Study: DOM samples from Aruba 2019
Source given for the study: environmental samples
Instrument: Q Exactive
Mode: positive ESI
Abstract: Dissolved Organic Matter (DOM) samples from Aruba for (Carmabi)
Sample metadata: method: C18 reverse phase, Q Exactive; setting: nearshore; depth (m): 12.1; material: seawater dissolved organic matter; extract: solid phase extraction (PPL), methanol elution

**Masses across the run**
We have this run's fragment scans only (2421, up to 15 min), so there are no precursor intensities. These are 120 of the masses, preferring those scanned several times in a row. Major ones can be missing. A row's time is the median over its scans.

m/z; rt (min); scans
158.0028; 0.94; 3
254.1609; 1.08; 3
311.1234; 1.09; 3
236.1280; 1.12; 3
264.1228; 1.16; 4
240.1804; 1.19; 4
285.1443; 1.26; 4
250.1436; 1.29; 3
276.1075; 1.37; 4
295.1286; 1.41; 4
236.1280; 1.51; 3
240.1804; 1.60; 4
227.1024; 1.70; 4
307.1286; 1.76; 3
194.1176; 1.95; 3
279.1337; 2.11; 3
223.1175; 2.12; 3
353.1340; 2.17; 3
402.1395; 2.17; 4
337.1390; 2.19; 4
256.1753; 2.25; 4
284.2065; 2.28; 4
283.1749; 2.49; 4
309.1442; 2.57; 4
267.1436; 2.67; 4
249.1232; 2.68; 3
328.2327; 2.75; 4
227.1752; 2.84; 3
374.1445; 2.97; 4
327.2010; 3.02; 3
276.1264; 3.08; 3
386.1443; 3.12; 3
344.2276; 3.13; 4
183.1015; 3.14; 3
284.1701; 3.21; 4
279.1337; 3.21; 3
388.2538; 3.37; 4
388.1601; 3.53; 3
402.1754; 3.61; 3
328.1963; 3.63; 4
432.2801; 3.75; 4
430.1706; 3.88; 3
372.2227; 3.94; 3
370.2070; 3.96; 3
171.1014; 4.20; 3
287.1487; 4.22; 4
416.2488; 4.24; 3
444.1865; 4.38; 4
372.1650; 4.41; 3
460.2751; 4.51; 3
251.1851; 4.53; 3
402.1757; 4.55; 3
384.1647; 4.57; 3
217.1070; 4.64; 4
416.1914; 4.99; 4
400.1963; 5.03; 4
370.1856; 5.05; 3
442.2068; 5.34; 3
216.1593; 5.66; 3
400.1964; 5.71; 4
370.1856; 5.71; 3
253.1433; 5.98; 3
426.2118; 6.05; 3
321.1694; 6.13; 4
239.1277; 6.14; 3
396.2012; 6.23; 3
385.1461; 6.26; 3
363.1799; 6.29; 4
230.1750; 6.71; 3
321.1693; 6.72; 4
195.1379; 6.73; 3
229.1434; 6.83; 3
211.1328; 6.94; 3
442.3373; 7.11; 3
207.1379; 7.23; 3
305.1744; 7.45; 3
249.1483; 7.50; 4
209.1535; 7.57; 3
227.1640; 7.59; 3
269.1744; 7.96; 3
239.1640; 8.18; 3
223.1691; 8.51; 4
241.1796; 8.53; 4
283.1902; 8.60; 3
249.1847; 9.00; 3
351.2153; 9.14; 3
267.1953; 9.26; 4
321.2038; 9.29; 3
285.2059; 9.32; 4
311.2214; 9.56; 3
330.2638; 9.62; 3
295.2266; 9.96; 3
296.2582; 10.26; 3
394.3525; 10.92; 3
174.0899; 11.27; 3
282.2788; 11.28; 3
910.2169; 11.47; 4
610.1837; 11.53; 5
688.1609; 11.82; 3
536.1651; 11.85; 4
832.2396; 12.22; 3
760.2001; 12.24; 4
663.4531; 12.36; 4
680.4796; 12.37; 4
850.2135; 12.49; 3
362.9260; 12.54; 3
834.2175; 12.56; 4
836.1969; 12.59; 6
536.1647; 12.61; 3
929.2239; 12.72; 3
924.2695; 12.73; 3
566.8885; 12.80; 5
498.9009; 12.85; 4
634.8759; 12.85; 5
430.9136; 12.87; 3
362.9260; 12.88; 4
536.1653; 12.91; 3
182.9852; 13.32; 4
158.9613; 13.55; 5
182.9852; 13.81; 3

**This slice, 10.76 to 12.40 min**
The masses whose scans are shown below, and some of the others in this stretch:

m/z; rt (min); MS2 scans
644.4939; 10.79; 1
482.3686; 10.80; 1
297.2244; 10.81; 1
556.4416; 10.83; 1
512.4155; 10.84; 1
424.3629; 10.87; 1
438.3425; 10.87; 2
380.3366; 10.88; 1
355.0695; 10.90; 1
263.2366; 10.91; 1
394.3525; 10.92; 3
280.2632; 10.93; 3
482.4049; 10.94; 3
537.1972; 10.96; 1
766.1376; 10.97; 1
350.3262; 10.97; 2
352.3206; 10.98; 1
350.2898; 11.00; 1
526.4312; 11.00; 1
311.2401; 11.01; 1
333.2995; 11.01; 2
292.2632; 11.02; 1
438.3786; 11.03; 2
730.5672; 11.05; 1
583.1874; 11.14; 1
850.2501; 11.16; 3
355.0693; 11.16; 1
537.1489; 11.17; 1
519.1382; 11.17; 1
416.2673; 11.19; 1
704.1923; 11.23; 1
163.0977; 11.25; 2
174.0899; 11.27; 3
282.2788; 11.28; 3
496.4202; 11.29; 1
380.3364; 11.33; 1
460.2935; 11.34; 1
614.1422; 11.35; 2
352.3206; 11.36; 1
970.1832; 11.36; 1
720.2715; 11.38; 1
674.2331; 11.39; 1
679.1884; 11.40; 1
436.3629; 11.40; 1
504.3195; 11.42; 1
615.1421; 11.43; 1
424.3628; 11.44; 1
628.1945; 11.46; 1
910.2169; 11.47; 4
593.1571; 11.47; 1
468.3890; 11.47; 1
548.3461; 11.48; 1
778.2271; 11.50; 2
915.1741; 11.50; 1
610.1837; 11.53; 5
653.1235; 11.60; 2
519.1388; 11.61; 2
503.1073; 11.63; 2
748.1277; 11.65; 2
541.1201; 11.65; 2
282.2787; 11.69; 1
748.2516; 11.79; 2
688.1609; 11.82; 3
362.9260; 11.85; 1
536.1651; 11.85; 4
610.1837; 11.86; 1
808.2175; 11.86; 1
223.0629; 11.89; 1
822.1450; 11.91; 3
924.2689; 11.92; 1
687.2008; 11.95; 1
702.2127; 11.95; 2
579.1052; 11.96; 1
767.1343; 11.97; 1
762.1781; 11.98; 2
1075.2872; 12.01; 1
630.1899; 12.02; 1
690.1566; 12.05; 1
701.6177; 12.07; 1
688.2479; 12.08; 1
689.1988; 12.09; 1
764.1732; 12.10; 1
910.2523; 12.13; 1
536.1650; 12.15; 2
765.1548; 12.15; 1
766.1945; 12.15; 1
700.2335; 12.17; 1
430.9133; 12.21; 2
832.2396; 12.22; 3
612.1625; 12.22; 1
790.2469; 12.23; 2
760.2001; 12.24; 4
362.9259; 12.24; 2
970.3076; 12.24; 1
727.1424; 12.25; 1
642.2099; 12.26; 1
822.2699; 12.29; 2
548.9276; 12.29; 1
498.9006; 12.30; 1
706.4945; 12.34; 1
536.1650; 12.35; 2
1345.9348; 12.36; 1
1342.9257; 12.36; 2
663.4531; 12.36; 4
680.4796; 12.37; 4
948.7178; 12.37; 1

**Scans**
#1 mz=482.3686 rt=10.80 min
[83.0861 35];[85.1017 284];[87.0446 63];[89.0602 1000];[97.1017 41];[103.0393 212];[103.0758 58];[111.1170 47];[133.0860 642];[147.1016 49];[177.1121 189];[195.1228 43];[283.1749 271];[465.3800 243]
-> C24H52NO8+; most likely C24H48O8 as [M+NH4]+. No structure assigned.
Ranked candidates for C24H48O8 [M+NH4]+:
  24% 3,6,9,12,15,18-Hexaoxatriacontanoic acid, CCCCCCCCCCCCOCCOCCOCCOCCOCCOCC(=O)O
  76% none of these
Fragment ions:
  85.1017 C6H13+
  87.0446 C4H7O2+
  89.0602 C4H9O2+
  97.1017 C7H13+
  103.0393 C4H7O3+
  103.0758 C5H11O2+
  111.1170 C8H15+
  133.0860 C6H13O3+
  147.1016 C7H15O3+
  177.1121 C8H17O4+
  195.1228 C8H19O5+
  283.1749 C12H27O7+

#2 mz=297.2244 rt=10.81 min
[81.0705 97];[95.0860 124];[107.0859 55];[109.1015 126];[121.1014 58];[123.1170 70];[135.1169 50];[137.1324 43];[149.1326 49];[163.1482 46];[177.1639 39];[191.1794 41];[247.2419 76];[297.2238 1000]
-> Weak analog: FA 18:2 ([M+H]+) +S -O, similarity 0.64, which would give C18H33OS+. Candidate ion formulas, none certain: C18H33OS+, score 0.47. Small ions: 163.1482 C12H19+, 149.1326 C11H17+, 137.1324 C10H17+, 135.1169 C10H15+, 123.1170 C9H15+, 121.1014 C9H13+, 109.1015 C8H13+, 107.0859 C8H11+, 95.0860 C7H11+, 81.0705 C6H9+.

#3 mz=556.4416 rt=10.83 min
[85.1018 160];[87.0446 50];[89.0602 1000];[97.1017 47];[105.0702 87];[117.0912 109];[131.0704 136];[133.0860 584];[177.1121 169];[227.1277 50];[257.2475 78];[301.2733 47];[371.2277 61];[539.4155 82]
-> Tentatively Octaethylene glycol monododecyl ether, CCCCCCCCCCCCOCCOCCOCCOCCOCCOCCOCCOCCO or a related isomer (C28H58O9, [M+NH4]+). Class: Organooxygen compounds.
Fragment ions:
  85.1018 C6H13+
  87.0446 C4H7O2+
  89.0602 C4H9O2+
  97.1017 C7H13+
  105.0702 C8H9+
  117.0912 C6H13O2+
  131.0704 C6H11O3+
  133.0860 C6H13O3+
  177.1121 C8H17O4+
  227.1277 C12H19O4+
  257.2475 C16H33O2+
  301.2733 C18H37O3+
  371.2277 C16H35O9+
  539.4155 C28H59O9+

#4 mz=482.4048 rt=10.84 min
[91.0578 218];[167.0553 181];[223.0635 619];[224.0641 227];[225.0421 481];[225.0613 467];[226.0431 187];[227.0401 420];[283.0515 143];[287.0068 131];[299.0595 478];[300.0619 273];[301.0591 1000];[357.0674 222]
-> C25H56NO7+; most likely C25H52O7 as [M+NH4]+. No structure assigned. Much of the strong signal is not assigned to this ion.

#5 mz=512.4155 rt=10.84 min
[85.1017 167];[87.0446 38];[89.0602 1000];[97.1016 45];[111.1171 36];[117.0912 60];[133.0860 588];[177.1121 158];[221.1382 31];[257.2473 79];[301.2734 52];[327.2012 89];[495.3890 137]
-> Tentatively Dodecylheptaglycol, CCCCCCCCCCCCOCCOCCOCCOCCOCCOCCOCCO or a related isomer (C26H54O8, [M+NH4]+).
Fragment ions:
  85.1017 C6H13+
  89.0602 C4H9O2+
  97.1016 C7H13+
  117.0912 C6H13O2+
  133.0860 C6H13O3+
  177.1121 C8H17O4+
  257.2473 C16H33O2+
  327.2012 C14H31O8+
  495.3890 C26H55O8+

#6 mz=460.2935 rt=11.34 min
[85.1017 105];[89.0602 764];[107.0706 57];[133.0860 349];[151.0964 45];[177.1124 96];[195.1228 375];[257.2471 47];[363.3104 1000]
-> Likely CCCCCCCCCCCCOCCOCCOCCOCCOS(=O)(=O)O or a close isomer (C20H42O8S, [M+NH4]+). Class: Organic sulfuric acids and derivatives.
Fragment ions:
  85.1017 C6H13+
  89.0602 C4H9O2+
  107.0706 C4H11O3+
  133.0860 C6H13O3+
  151.0964 C6H15O4+
  177.1124 C8H17O4+
  195.1228 C8H19O5+
  257.2471 C16H33O2+
  363.3104 C20H43O5+

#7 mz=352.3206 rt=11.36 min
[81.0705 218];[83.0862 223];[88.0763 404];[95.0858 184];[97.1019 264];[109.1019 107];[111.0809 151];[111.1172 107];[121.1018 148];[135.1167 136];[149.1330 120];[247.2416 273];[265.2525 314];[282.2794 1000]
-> C22H42NO2+; most likely C22H41NO2 as [M+H]+. No structure assigned.
Ranked candidates for C22H41NO2 [M+H]+:
  21% N-butanoyloctadec-9-enamide, CCCCCCCCC=CCCCCCCCC(=O)NC(=O)CCC
  4% N-(2-methylprop-2-enoyl)octadecanamide, C=C(C)C(=O)NC(=O)CCCCCCCCCCCCCCCCC
  75% none of these
Fragment ions:
  81.0705 C6H9+
  83.0862 C6H11+
  88.0763 C4H10NO+
  95.0858 C7H11+
  97.1019 C7H13+
  109.1019 C8H13+
  111.0809 C7H11O+
  111.1172 C8H15+
  121.1018 C9H13+
  135.1167 C10H15+
  149.1330 C11H17+
  247.2416 C18H31+
  265.2525 C18H33O+
  282.2794 C18H36NO+

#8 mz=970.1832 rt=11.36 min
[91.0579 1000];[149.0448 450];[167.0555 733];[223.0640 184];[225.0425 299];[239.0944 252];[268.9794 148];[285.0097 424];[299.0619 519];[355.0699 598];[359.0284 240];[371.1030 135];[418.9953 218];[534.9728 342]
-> Reads as siloxane background ion.

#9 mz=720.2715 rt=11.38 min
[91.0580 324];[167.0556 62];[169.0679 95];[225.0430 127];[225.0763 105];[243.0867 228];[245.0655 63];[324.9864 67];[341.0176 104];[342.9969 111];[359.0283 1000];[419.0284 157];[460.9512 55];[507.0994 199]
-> Reads as siloxane background ion.

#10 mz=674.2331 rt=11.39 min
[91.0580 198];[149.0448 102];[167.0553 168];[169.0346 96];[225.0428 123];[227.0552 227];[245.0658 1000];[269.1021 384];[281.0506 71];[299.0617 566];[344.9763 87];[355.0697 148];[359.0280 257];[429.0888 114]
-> Reads as siloxane background ion.

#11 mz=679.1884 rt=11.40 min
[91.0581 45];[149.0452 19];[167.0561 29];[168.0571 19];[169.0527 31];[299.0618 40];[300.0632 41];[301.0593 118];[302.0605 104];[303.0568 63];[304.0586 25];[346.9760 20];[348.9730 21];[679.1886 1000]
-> Small ions: 167.0561 C6H7N4O2+.

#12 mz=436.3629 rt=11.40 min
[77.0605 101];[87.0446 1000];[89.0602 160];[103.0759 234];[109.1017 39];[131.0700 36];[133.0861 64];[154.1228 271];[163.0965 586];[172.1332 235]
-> Best ion formula, uncertain: C23H50NO6+.
Fragment ions:
  77.0605 C3H9O2+
  87.0446 C4H7O2+
  103.0759 C5H11O2+
  154.1228 C9H16NO+
  163.0965 C7H15O4+
  172.1332 C9H18NO2+

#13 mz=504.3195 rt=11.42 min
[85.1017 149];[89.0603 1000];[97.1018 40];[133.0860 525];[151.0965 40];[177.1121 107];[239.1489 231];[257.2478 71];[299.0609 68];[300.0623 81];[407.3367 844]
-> Likely C12-alkyl-5-ethoxy-sulfate, CCCCCCCCCCCCOCCOCCOCCOCCOCCOS(=O)(=O)O or a close isomer (C22H46O9S, [M+NH4]+). Class: Organic sulfuric acids and derivatives.
Fragment ions:
  85.1017 C6H13+
  89.0603 C4H9O2+
  97.1018 C7H13+
  133.0860 C6H13O3+
  177.1121 C8H17O4+
  239.1489 C10H23O6+
  257.2478 C16H33O2+
  407.3367 C22H47O6+

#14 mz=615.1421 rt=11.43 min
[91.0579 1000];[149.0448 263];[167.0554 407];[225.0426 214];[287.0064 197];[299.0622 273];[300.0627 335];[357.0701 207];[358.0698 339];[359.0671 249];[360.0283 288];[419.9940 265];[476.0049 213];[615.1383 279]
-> Small ions: 149.0448 C5H9O5+.

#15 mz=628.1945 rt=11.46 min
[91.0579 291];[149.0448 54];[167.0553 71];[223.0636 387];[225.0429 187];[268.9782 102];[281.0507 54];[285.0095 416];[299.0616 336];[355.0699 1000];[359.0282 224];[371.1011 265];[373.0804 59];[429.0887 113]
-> Reads as siloxane background ion.

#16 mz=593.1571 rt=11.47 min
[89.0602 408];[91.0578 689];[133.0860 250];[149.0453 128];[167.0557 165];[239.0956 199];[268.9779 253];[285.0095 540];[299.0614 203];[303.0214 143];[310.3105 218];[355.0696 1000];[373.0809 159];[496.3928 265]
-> Reads as siloxane background ion.

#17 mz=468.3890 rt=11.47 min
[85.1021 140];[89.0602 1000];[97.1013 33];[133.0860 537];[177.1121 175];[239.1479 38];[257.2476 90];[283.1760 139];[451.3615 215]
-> C24H54NO7+; most likely C24H50O7 as [M+NH4]+. No structure assigned. Class: Organooxygen compounds.
Ranked candidates for C24H50O7 [M+NH4]+:
  21% Hexaethylene glycol monododecyl ether, CCCCCCCCCCCCOCCOCCOCCOCCOCCOCCO
  5% CCCCCCCCCCC(C)OCCOCCOCCOCCOCCOCCO (in silico)
  74% none of these
Fragment ions:
  85.1021 C6H13+
  257.2476 C16H33O2+
  283.1760 C12H27O7+

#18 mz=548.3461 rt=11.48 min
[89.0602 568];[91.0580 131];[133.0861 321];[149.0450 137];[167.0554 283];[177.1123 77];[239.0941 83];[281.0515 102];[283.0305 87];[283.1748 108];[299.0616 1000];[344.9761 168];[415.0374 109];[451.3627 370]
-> Small ions: 149.0450 C5H9O5+, 133.0861 C6H13O3+, 89.0602 C4H9O2+. Possible markers: 133.0861 (polyethylene glycol unit), 89.0602 (polyethylene glycol unit).

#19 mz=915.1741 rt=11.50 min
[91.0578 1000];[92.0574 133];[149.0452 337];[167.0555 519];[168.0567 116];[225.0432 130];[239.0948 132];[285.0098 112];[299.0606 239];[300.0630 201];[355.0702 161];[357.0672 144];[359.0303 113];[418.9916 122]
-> Small ions: 149.0452 C5H9O5+.

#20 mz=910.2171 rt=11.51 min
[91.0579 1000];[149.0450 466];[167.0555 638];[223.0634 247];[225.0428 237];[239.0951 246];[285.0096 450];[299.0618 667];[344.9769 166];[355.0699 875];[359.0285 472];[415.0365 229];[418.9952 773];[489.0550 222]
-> Reads as siloxane background ion.

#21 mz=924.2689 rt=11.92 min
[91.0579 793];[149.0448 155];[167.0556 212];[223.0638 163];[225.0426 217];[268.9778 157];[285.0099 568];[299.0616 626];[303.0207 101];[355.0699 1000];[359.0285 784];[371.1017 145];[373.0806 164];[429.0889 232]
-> Reads as siloxane background ion.

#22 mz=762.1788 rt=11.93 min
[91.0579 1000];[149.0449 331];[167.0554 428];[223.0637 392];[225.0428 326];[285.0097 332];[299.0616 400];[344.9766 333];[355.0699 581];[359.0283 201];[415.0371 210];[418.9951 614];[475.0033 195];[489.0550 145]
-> Reads as siloxane background ion.

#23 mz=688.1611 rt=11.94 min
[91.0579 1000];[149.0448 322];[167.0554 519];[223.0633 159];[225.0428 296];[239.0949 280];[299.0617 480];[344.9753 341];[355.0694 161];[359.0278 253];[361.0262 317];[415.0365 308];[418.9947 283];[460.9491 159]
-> Reads as siloxane background ion.

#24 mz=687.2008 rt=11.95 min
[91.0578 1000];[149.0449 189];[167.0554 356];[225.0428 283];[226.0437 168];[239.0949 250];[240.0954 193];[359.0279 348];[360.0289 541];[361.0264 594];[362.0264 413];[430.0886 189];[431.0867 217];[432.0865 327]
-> Small ions: 149.0449 C5H9O5+.

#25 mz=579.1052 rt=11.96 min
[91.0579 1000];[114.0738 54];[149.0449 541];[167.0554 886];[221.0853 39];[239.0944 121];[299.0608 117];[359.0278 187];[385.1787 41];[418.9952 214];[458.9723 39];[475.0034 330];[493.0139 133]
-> Reads as siloxane background ion.

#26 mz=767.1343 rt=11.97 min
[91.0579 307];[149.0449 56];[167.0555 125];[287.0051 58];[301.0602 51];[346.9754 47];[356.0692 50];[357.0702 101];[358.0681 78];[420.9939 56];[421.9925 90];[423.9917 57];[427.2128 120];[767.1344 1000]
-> Small ions: 149.0449 C5H9O5+.

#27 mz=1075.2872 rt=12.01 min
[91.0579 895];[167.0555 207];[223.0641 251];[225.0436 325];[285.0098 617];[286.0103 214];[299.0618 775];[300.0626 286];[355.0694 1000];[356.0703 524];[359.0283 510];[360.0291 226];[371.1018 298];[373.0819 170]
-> Reads as siloxane background ion.

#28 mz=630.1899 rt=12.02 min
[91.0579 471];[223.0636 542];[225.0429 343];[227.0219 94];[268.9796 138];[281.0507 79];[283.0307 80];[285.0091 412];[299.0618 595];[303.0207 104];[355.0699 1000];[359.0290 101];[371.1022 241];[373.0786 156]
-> Reads as siloxane background ion.

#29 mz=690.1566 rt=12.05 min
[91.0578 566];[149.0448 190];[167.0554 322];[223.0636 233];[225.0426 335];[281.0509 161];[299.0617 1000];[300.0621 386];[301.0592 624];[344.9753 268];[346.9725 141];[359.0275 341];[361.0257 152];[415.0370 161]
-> Small ions: 149.0448 C5H9O5+.

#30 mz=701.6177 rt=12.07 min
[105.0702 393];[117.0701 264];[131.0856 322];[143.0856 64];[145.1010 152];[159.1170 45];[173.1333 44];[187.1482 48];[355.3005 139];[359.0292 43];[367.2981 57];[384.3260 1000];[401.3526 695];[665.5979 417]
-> Tentatively CCCCCCC(O)CCCCCCCCCCC(=O)NCc1cccc(CNC(=O)CCCCCCCCCCC(O)CCCCCC)c1 or a related isomer (C44H80N2O4, [M+H]+). Class: Fatty Acyls.
Fragment ions:
  105.0702 C8H9+
  117.0701 C9H9+
  131.0856 C10H11+
  143.0856 C11H11+
  145.1010 C11H13+
  159.1170 C12H15+
  173.1333 C13H17+
  187.1482 C14H19+
  355.3005 C25H39O+
  384.3260 C26H42NO+
  401.3526 C26H45N2O+
  665.5979 C44H77N2O2+

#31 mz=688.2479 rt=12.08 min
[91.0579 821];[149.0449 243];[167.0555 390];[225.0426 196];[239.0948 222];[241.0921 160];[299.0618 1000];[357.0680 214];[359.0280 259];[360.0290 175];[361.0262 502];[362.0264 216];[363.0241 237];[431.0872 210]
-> Small ions: 149.0449 C5H9O5+.

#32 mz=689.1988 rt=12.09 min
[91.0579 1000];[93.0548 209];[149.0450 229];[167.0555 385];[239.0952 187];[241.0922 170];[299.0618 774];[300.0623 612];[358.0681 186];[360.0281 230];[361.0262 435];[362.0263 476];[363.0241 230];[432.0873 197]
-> Small ions: 149.0450 C5H9O5+, 93.0548 C3H9O3+.

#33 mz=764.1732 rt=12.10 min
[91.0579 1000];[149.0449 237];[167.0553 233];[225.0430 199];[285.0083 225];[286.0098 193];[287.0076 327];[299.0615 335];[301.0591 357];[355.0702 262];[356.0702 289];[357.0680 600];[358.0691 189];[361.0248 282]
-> Small ions: 149.0449 C5H9O5+.

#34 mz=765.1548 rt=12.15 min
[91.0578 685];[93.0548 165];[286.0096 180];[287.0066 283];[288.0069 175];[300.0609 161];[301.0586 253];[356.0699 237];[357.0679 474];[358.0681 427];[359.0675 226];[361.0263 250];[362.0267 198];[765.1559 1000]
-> Small ions: 93.0548 C3H9O3+.

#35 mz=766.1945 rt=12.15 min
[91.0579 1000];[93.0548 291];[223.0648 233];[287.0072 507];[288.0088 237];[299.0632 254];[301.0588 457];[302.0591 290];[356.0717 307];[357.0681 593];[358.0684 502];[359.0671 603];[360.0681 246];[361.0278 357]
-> Small ions: 93.0548 C3H9O3+.

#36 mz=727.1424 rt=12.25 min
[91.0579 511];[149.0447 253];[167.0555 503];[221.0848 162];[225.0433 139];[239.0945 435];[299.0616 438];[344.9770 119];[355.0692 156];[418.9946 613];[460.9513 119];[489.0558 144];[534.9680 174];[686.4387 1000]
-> Reads as siloxane background ion. A better scan would help confirm this.

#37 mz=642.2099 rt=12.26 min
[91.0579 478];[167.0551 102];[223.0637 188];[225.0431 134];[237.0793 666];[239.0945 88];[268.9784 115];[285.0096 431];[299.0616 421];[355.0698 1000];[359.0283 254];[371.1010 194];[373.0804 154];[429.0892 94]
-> Reads as siloxane background ion.

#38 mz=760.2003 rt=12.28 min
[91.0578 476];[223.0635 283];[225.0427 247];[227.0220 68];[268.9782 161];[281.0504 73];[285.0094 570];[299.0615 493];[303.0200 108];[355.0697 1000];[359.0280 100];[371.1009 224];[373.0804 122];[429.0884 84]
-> Reads as siloxane background ion.

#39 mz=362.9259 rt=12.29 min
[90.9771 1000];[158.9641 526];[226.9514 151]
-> Reads as salt cluster ion.

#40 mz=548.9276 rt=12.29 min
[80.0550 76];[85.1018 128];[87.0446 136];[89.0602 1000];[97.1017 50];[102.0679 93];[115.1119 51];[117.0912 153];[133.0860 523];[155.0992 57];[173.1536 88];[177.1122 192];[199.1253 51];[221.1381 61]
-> Small ions: 173.1536 C10H21O2+, 133.0860 C6H13O3+, 117.0912 C6H13O2+, 115.1119 C7H15O+, 89.0602 C4H9O2+, 87.0446 C4H7O2+, 85.1018 C6H13+. Possible markers: 133.0860 (polyethylene glycol unit), 89.0602 (polyethylene glycol unit).

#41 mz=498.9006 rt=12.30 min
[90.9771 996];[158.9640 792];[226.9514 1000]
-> Reads as salt cluster ion.

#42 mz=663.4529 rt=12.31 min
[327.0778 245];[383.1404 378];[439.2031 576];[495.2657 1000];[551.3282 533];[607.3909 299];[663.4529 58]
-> Tris(2,4-di-tert-butylphenyl)phosphate, C42H63O4P, [M+H]+, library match (level 2). SMILES CC(C)(C)c1ccc(OP(=O)(Oc2ccc(C(C)(C)C)cc2C(C)(C)C)Oc2ccc(C(C)(C)C)cc2C(C)(C)C)c(C(C)(C)C)c1.
Fragment ions:
  383.1404 C22H24O4P+
  439.2031 C26H32O4P+
  495.2657 C30H40O4P+
  551.3282 C34H48O4P+
  607.3909 C38H56O4P+
  663.4529 precursor

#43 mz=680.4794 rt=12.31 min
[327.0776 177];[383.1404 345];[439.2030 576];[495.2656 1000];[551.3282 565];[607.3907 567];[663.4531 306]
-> Elutes with scan 42, and the two masses fit one molecule, C42H63O4P, as [M+H]+ there and [M+NH4]+ here. [M+NH4]+ of C42H63O4P, probably Tris(2,4-di-tert-butylphenyl)phosphate, CC(C)(C)c1ccc(OP(=O)(Oc2ccc(C(C)(C)C)cc2C(C)(C)C)Oc2ccc(C(C)(C)C)cc2C(C)(C)C)c(C(C)(C)C)c1. Class: Organic phosphoric acids and derivatives.
Ranked candidates for C42H63O4P [M+NH4]+:
  84% Tris(2,4-di-tert-butylphenyl)phosphate, CC(C)(C)c1ccc(OP(=O)(Oc2ccc(C(C)(C)C)cc2C(C)(C)C)Oc2ccc(C(C)(C)C)cc2C(C)(C)C)c(C(C)(C)C)c1
  16% none of these
Fragment ions:
  327.0776 C18H16O4P+
  383.1404 C22H24O4P+
  439.2030 C26H32O4P+
  495.2656 C30H40O4P+
  551.3282 C34H48O4P+
  607.3907 C38H56O4P+
  663.4531 C42H64O4P+

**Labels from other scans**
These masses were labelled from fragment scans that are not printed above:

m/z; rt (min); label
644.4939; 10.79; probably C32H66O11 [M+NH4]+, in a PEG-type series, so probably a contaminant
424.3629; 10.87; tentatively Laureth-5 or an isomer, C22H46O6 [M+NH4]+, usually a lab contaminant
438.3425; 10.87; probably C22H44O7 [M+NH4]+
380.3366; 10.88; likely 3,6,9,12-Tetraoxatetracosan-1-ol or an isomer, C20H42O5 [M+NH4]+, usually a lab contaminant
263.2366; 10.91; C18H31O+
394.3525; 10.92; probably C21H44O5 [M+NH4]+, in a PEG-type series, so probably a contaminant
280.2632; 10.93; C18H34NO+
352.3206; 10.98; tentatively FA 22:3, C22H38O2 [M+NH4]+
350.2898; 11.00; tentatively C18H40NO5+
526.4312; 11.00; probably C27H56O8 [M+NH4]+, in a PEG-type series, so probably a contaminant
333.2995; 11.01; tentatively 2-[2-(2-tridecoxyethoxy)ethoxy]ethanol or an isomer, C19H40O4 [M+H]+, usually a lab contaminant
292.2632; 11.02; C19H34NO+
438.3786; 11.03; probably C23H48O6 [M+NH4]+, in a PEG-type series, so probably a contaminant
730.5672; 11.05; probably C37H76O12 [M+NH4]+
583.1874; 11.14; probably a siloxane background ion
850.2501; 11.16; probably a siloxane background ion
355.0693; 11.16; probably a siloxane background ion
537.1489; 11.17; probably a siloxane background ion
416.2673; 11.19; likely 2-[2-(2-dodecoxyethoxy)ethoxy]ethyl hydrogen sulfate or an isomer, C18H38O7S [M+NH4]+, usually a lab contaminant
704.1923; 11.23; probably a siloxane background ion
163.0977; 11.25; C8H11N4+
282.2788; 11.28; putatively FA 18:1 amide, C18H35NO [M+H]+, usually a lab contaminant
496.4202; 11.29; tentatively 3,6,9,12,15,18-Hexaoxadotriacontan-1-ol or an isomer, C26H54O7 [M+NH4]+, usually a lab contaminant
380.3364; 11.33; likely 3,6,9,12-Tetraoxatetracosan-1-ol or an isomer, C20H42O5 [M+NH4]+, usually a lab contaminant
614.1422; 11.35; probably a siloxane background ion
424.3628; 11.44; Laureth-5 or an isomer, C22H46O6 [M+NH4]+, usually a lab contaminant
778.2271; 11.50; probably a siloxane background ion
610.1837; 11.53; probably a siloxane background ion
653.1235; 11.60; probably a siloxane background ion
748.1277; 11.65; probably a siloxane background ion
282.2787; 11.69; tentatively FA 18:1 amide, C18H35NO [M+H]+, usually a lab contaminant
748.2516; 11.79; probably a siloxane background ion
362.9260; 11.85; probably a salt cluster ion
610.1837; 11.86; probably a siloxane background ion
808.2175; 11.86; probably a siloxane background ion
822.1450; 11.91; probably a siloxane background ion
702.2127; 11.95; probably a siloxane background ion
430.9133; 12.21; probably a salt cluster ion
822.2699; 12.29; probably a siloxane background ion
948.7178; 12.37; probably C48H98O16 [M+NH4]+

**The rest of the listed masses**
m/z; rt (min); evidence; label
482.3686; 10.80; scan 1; probably C24H48O8 [M+NH4]+
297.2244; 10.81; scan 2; unlabelled
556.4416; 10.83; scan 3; tentatively Octaethylene glycol monododecyl ether or an isomer, C28H58O9 [M+NH4]+, usually a lab contaminant
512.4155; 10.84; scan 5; tentatively Dodecylheptaglycol or an isomer, C26H54O8 [M+NH4]+, usually a lab contaminant
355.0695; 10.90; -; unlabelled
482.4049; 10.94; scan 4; probably C25H52O7 [M+NH4]+ (the spectrum may be mixed), in a PEG-type series, so probably a contaminant
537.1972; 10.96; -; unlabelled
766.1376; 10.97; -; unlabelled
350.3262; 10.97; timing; probably [M+NH4]+ of the molecule that gives 333.2995 (tentatively 2-[2-(2-tridecoxyethoxy)ethoxy]ethanol or an isomer), usually a lab contaminant
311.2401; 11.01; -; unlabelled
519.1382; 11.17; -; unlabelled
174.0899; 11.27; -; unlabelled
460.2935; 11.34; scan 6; likely CCCCCCCCCCCCOCCOCCOCCOCCOS(=O)(=O)O or an isomer, C20H42O8S [M+NH4]+, usually a lab contaminant
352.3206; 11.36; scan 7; probably C22H41NO2 [M+H]+
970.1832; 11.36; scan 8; probably a siloxane background ion
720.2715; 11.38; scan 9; probably a siloxane background ion
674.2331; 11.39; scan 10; probably a siloxane background ion
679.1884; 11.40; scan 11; unlabelled
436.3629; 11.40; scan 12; tentatively C23H50NO6+
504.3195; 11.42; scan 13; likely C12-alkyl-5-ethoxy-sulfate or an isomer, C22H46O9S [M+NH4]+, usually a lab contaminant
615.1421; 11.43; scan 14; unlabelled
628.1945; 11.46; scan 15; probably a siloxane background ion
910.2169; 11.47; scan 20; probably a siloxane background ion
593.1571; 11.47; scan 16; probably a siloxane background ion
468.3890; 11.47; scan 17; probably C24H50O7 [M+NH4]+, in a PEG-type series, so probably a contaminant
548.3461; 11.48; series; probably an ethoxylated polymer, one of a series 44.026 Da apart in neutral mass
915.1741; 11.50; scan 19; unlabelled
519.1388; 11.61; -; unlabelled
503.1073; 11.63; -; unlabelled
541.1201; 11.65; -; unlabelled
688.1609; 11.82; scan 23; probably a siloxane background ion
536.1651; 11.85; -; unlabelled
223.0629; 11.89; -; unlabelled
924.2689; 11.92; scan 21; probably a siloxane background ion
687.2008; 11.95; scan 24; unlabelled
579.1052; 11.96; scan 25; probably a siloxane background ion
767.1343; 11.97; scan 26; unlabelled
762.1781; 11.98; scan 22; probably a siloxane background ion
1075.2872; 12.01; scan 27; probably a siloxane background ion
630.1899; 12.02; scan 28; probably a siloxane background ion
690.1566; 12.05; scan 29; unlabelled
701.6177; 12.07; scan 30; tentatively CCCCCCC(O)CCCCCCCCCCC(=O)NCc1cccc(CNC(=O)CCCCCCCCCCC(O)CCCCCC)c1 or an isomer, C44H80N2O4 [M+H]+, usually a lab contaminant
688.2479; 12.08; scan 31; unlabelled
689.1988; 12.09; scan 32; unlabelled
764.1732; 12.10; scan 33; unlabelled
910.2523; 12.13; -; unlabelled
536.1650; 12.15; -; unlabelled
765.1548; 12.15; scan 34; unlabelled
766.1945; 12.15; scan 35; unlabelled
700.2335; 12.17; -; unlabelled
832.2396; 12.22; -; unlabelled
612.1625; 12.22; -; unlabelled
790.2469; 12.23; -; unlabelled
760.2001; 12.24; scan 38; probably a siloxane background ion
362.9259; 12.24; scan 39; probably a salt cluster ion
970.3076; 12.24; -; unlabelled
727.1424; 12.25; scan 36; probably a siloxane background ion
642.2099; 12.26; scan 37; probably a siloxane background ion
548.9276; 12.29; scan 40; unlabelled
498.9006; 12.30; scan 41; probably a salt cluster ion
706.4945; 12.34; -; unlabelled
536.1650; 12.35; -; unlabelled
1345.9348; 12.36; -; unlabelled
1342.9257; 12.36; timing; probably [2M+NH4]+ of the molecule that gives 663.4531 (putatively Tris(2,4-di-tert-butylphenyl)phosphate), usually a lab contaminant
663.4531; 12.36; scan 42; putatively Tris(2,4-di-tert-butylphenyl)phosphate, C42H63O4P [M+H]+, usually a lab contaminant
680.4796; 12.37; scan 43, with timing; probably [M+NH4]+ of the molecule that gives 663.4531 (putatively Tris(2,4-di-tert-butylphenyl)phosphate), usually a lab contaminant

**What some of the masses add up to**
- At 11.01 min, 2 masses probably come from one molecule, tentatively 2-[2-(2-tridecoxyethoxy)ethoxy]ethanol or an isomer (C19H40O4), usually a lab contaminant: 333.2995 [M+H]+ and 350.3262 [M+NH4]+.
- At 12.36 min, 3 masses probably come from one molecule, putatively Tris(2,4-di-tert-butylphenyl)phosphate (C42H63O4P), usually a lab contaminant: 663.4531 [M+H]+, 680.4796 [M+NH4]+ and 1342.9257 [2M+NH4]+.